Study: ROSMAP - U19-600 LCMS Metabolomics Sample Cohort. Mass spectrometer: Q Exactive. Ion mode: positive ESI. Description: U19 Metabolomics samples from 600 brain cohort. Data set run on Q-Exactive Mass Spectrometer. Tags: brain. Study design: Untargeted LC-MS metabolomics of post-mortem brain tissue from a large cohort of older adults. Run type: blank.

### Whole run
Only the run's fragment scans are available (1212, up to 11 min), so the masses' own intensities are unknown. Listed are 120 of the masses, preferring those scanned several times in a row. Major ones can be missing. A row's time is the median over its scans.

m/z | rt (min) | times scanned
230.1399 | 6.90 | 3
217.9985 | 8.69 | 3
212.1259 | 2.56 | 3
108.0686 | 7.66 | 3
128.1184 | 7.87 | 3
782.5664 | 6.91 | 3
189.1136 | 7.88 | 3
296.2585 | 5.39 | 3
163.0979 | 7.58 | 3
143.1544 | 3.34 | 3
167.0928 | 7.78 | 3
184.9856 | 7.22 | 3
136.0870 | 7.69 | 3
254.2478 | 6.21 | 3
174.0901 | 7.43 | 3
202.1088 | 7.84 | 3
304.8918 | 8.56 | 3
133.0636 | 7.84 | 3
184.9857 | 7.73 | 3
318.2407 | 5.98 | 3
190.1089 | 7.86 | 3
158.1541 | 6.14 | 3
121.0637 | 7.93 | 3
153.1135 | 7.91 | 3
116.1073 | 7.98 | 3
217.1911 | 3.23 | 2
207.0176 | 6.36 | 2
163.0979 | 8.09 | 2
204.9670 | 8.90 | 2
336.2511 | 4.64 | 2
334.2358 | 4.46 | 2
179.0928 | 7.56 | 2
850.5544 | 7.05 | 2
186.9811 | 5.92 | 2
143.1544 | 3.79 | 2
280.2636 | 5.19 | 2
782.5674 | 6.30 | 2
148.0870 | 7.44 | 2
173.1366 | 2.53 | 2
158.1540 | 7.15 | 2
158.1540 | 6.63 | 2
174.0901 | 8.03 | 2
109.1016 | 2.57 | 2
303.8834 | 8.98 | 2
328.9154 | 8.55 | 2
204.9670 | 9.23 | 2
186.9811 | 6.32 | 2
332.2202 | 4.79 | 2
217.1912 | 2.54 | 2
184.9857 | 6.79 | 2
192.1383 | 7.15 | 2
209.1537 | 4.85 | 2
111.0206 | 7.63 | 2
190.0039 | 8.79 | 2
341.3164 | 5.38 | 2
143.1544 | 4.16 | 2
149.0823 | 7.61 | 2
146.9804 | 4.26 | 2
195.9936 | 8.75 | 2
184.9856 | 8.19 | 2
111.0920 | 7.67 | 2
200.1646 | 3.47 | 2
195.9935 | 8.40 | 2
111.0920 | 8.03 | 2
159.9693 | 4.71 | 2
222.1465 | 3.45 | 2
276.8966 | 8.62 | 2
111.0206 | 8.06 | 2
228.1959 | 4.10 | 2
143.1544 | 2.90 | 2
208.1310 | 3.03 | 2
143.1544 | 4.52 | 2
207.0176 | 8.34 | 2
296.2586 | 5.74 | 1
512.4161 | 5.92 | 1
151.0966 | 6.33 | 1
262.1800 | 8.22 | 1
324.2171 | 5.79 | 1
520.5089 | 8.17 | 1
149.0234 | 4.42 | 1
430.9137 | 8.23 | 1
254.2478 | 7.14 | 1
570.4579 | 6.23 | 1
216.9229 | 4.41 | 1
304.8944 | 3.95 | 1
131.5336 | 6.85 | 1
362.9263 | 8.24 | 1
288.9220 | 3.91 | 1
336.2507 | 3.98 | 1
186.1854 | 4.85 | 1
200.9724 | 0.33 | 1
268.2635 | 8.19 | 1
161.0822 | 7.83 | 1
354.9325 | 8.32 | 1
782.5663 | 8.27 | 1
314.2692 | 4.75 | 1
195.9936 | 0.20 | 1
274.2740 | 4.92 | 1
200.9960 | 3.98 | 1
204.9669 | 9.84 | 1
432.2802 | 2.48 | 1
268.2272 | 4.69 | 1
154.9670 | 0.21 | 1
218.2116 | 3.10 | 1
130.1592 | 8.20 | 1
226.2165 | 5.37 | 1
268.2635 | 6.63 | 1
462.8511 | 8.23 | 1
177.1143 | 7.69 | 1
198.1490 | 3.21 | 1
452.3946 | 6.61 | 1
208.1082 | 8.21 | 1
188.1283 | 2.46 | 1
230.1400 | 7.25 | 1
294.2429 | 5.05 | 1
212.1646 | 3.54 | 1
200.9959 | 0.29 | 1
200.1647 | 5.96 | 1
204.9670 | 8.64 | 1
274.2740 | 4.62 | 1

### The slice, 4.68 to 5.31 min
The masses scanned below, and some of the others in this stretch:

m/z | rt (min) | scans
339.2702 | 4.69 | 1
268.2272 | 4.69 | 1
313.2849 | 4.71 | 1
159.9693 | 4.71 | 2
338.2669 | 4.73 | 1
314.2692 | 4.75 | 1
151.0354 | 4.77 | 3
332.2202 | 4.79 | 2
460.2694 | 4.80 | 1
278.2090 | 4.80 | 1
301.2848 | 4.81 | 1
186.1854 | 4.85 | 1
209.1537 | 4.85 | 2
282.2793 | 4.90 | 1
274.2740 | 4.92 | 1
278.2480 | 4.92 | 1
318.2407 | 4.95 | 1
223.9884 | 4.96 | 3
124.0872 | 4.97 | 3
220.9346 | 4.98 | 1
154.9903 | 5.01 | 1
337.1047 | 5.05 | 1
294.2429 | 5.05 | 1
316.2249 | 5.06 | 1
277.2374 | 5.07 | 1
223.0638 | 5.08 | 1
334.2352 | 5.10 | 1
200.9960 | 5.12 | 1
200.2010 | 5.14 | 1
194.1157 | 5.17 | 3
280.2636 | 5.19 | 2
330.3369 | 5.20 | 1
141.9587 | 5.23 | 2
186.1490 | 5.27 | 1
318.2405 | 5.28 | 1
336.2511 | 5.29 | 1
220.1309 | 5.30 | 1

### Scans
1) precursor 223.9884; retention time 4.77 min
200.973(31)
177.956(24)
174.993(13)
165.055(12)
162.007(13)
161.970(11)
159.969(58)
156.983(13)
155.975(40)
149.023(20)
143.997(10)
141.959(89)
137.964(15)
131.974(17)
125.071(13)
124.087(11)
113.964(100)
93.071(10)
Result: Likely inorganic or metal-containing ion. (p = 0.80)

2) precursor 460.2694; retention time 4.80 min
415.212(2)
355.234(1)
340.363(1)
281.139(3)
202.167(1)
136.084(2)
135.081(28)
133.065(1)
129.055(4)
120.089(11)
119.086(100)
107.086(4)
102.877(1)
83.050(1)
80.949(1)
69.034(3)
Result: Candidate ion formulas, none certain: C26H38NO6+ 0.85. If C26H38NO6+: peaks explained: 135.081 C9H11O+, 129.055 C6H9O3+, 119.086 C9H11+. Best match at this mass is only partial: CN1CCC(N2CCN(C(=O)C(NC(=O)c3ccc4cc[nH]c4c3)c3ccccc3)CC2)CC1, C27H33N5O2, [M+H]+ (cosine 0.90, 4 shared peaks).

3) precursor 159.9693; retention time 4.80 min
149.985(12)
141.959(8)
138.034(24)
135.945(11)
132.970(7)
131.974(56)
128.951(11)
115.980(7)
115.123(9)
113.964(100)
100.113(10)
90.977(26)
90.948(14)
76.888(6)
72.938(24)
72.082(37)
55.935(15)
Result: Likely inorganic or metal-containing ion. (p = 0.80)

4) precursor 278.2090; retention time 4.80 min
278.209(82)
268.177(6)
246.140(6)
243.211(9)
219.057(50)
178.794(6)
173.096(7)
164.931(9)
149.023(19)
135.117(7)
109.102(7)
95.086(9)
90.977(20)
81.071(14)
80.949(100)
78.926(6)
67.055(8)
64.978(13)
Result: The ion is C15H29NNaO2+. This ion alone may not settle the call. Much of the strong signal is not assigned to this ion.

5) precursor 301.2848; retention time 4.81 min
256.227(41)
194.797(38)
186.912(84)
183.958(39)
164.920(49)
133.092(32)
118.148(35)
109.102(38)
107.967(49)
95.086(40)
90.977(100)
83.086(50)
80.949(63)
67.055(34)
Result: Tentative composition C17H37N2O2+. This scan alone may not settle the call. Much of the strong signal is not assigned to this ion.

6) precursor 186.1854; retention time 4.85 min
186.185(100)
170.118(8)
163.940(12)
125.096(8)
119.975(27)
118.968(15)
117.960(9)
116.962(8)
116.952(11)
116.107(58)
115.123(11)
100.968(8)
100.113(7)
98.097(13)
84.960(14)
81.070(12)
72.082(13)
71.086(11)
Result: Ion C11H24NO+, likely [M+H]+ of C11H23NO; structure open.

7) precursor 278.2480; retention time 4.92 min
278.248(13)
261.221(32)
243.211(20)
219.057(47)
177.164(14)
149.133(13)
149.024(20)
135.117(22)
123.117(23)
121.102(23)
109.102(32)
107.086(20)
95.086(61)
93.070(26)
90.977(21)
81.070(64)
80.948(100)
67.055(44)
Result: Tentative composition C18H32NO+. (p = 0.64).
Peaks:
- 67.055 C5H7+
- 81.070 C6H9+
- 93.070 C7H9+
- 95.086 C7H11+
- 107.086 C8H11+
- 109.102 C8H13+
- 121.102 C9H13+
- 123.117 C9H15+
- 135.117 C10H15+
- 149.133 C11H17+
- 177.164 C13H21+
- 243.211 C18H27+ (H2O + NH3 lost)
- 278.248 precursor

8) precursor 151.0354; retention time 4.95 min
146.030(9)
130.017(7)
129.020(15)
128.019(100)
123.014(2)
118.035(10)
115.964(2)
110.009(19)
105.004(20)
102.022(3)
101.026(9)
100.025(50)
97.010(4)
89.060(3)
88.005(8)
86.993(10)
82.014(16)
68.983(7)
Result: Likely magnesium adduct ion: MgC5H7N2O2+. (p = 0.79)

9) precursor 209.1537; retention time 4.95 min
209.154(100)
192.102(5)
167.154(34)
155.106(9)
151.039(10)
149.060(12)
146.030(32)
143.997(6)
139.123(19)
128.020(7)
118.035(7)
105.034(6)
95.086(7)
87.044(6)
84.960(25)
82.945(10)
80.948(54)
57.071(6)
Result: The ion is C13H21O2+. This scan alone may not settle the call. Much of the strong signal is not assigned to this ion.

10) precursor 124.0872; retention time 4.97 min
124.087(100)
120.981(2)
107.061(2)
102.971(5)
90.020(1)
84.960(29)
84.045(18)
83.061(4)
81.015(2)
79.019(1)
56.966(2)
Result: Tentative composition C6H10N3+. This scan alone may not settle the call.

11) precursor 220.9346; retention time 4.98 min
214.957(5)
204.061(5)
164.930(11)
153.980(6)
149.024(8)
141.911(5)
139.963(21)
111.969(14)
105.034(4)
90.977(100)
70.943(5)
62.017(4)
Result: Likely inorganic or metal-containing ion. (p = 0.80)

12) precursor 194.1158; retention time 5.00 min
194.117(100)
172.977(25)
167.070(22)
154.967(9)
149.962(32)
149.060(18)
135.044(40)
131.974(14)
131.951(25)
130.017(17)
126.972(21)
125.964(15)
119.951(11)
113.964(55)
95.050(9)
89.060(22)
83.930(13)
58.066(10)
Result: Likely inorganic or metal-containing ion. This scan alone may not settle the call. (p = 0.78)

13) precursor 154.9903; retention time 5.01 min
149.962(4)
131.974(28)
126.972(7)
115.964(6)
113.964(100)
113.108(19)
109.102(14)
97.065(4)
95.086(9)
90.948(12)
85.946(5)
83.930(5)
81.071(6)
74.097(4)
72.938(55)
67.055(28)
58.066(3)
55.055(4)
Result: Likely iron adduct ion: FeC4H7N2O+. (p = 0.94)

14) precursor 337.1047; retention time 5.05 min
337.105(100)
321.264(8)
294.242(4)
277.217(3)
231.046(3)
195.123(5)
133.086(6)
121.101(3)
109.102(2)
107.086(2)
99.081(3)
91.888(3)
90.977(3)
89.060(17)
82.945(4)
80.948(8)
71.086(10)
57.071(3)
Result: Tentative composition C18H18NaO5+. This scan alone may not settle the call. (p = 0.69).
Peaks:
- 57.071 C4H9+
- 71.086 C5H11+
- 99.081 C6H11O+
- 107.086 C8H11+
- 109.102 C8H13+
- 121.101 C9H13+
- 337.105 precursor

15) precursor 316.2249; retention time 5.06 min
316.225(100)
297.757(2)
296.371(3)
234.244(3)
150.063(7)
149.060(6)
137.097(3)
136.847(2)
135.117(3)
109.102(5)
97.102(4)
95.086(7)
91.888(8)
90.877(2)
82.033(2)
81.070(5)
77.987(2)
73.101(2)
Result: The ion is C18H31NNaO2+. This ion alone may not settle the call. (p = 0.98).
Peaks:
- 73.101 C5H13+
- 81.070 C6H9+
- 95.086 C7H11+
- 97.102 C7H13+
- 109.102 C8H13+
- 135.117 C10H15+
- 137.097 C9H13O+
- 149.060 C9H9O2+
- 316.225 precursor

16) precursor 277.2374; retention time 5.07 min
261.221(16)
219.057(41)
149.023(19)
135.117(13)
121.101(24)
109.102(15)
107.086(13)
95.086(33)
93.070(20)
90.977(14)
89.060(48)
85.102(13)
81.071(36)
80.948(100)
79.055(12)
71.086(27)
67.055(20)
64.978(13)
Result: Ion C15H33O4+, likely [M+H]+ of C15H32O4; structure open. (p = 0.98).
Candidates for C15H32O4 [M+H]+, with the chance of each:
- 2-[2-(2-nonoxyethoxy)ethoxy]ethanol, CCCCCCCCCOCCOCCOCCO (27%)
- none of these (73%)
Peaks:
- 67.055 C5H7+
- 71.086 C5H11+
- 79.055 C6H7+
- 81.071 C6H9+
- 85.102 C6H13+
- 93.070 C7H9+
- 95.086 C7H11+
- 107.086 C8H11+
- 109.102 C8H13+
- 121.101 C9H13+
- 135.117 C10H15+

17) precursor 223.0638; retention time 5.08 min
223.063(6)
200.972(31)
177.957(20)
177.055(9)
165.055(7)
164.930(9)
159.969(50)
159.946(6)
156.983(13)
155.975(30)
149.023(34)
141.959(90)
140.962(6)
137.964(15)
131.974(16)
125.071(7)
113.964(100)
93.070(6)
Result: Likely inorganic or metal-containing ion. (p = 0.80)

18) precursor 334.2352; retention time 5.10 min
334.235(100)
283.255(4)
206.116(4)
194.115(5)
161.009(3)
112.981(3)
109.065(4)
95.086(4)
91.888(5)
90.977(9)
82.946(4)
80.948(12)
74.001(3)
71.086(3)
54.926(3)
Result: Tentative composition C18H33NNaO3+. This ion alone may not settle the call.

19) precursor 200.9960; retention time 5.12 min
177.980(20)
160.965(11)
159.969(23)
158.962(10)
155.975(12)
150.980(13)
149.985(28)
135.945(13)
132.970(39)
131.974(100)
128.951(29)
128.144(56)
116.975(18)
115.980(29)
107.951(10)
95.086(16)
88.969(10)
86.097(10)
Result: Likely inorganic or metal-containing ion. (p = 0.80)

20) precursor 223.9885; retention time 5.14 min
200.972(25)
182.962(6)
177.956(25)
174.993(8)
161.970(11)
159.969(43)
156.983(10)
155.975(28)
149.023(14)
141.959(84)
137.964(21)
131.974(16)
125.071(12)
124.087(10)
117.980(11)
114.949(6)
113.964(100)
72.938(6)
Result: Likely inorganic or metal-containing ion. (p = 0.80)

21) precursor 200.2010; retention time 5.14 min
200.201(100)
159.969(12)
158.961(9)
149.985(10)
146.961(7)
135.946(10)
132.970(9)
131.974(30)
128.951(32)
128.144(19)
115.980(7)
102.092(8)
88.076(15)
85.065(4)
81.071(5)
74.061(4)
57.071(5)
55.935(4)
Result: Ion C12H26NO+, likely [M+H]+ of C12H25NO; structure open.

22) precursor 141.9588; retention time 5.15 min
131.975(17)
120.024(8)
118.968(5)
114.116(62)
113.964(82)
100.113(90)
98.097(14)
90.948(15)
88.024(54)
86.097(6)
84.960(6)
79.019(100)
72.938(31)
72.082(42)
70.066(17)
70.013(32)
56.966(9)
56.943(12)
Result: Likely iron adduct ion: FeC3H4NO2+. This scan alone may not settle the call. (p = 0.95)

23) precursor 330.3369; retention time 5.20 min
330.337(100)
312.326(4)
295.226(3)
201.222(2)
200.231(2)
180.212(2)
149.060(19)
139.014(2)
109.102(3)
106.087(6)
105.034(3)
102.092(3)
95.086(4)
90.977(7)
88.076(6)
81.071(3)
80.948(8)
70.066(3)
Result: The ion is C20H44NO2+.

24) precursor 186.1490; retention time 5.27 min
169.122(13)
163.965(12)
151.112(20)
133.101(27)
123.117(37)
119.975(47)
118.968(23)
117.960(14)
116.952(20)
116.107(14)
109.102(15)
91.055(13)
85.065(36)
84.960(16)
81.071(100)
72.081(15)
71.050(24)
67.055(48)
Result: Ion C10H20NO2+, likely [M+NH4]+ of C10H16O2; structure open. (p = 0.76).
Peaks:
- 67.055 C5H7+
- 71.050 C4H7O+
- 81.071 C6H9+
- 85.065 C5H9O+
- 91.055 C7H7+
- 109.102 C8H13+ (C2H7NO2 lost)
- 123.117 C9H15+ (CH5NO2 lost)
- 133.101 C10H13+ (2 H2O + NH3 lost)
- 151.112 C10H15O+ (H2O + NH3 lost)
- 169.122 C10H17O2+ (NH3 lost)

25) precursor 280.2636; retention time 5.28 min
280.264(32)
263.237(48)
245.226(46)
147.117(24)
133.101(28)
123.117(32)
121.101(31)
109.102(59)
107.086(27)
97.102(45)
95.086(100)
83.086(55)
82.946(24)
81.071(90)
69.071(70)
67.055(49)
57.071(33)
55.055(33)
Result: A weak lead: FA 18:2 amide, C18H33NO, [M+H]+. (p = 0.66).
Peaks:
- 55.055 C4H7+
- 57.071 C4H9+
- 67.055 C5H7+
- 69.071 C5H9+
- 81.071 C6H9+
- 83.086 C6H11+
- 95.086 C7H11+
- 97.102 C7H13+
- 107.086 C8H11+
- 109.102 C8H13+
- 121.101 C9H13+
- 123.117 C9H15+
- 133.101 C10H13+
- 147.117 C11H15+
- 245.226 C18H29+ (H2O + NH3 lost)
- 263.237 C18H31O+ (NH3 lost)
- 280.264 precursor

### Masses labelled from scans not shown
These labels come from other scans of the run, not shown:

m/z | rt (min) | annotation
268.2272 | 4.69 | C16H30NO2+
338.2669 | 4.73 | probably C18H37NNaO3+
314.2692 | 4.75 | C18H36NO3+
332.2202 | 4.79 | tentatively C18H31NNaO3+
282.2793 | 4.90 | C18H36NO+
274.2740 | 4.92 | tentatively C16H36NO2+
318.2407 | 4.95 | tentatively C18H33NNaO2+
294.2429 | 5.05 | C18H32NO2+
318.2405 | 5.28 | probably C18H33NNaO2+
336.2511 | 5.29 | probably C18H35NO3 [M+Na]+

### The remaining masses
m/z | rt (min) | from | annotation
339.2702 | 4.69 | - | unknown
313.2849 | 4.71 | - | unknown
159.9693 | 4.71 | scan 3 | probably an inorganic or metal-containing ion
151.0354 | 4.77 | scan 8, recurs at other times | probably a magnesium adduct ion (perhaps background, or a peak's tail)
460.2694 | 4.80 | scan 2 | unknown
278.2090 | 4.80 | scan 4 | probably C15H29NNaO2+ (the spectrum may be mixed)
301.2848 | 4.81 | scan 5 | tentatively C17H37N2O2+ (the spectrum may be mixed)
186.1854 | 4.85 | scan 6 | probably C11H23NO [M+H]+
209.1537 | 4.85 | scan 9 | probably C13H21O2+ (the spectrum may be mixed)
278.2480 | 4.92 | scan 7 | tentatively C18H32NO+
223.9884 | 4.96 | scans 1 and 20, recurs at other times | probably an inorganic or metal-containing ion (perhaps background, or a peak's tail)
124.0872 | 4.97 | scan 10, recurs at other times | tentatively C6H10N3+ (perhaps background, or a peak's tail)
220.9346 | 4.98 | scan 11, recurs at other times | probably an inorganic or metal-containing ion (perhaps background, or a peak's tail)
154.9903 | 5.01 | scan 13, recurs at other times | probably an iron adduct ion (perhaps background, or a peak's tail)
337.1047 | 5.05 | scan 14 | tentatively C18H18NaO5+
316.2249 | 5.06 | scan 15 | probably C18H31NNaO2+
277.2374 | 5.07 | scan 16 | probably C15H32O4 [M+H]+
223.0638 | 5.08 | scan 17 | probably an inorganic or metal-containing ion
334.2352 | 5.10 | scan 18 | tentatively C18H33NNaO3+
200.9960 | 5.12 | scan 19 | probably an inorganic or metal-containing ion
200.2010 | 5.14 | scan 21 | probably C12H25NO [M+H]+
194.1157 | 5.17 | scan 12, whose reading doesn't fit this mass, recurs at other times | unknown (perhaps background, or a peak's tail)
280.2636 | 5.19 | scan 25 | tentatively FA 18:2 amide, C18H33NO [M+H]+
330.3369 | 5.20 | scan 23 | probably C20H44NO2+
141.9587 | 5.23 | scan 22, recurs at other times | probably an iron adduct ion (perhaps background, or a peak's tail)
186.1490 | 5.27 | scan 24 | probably C10H16O2 [M+NH4]+
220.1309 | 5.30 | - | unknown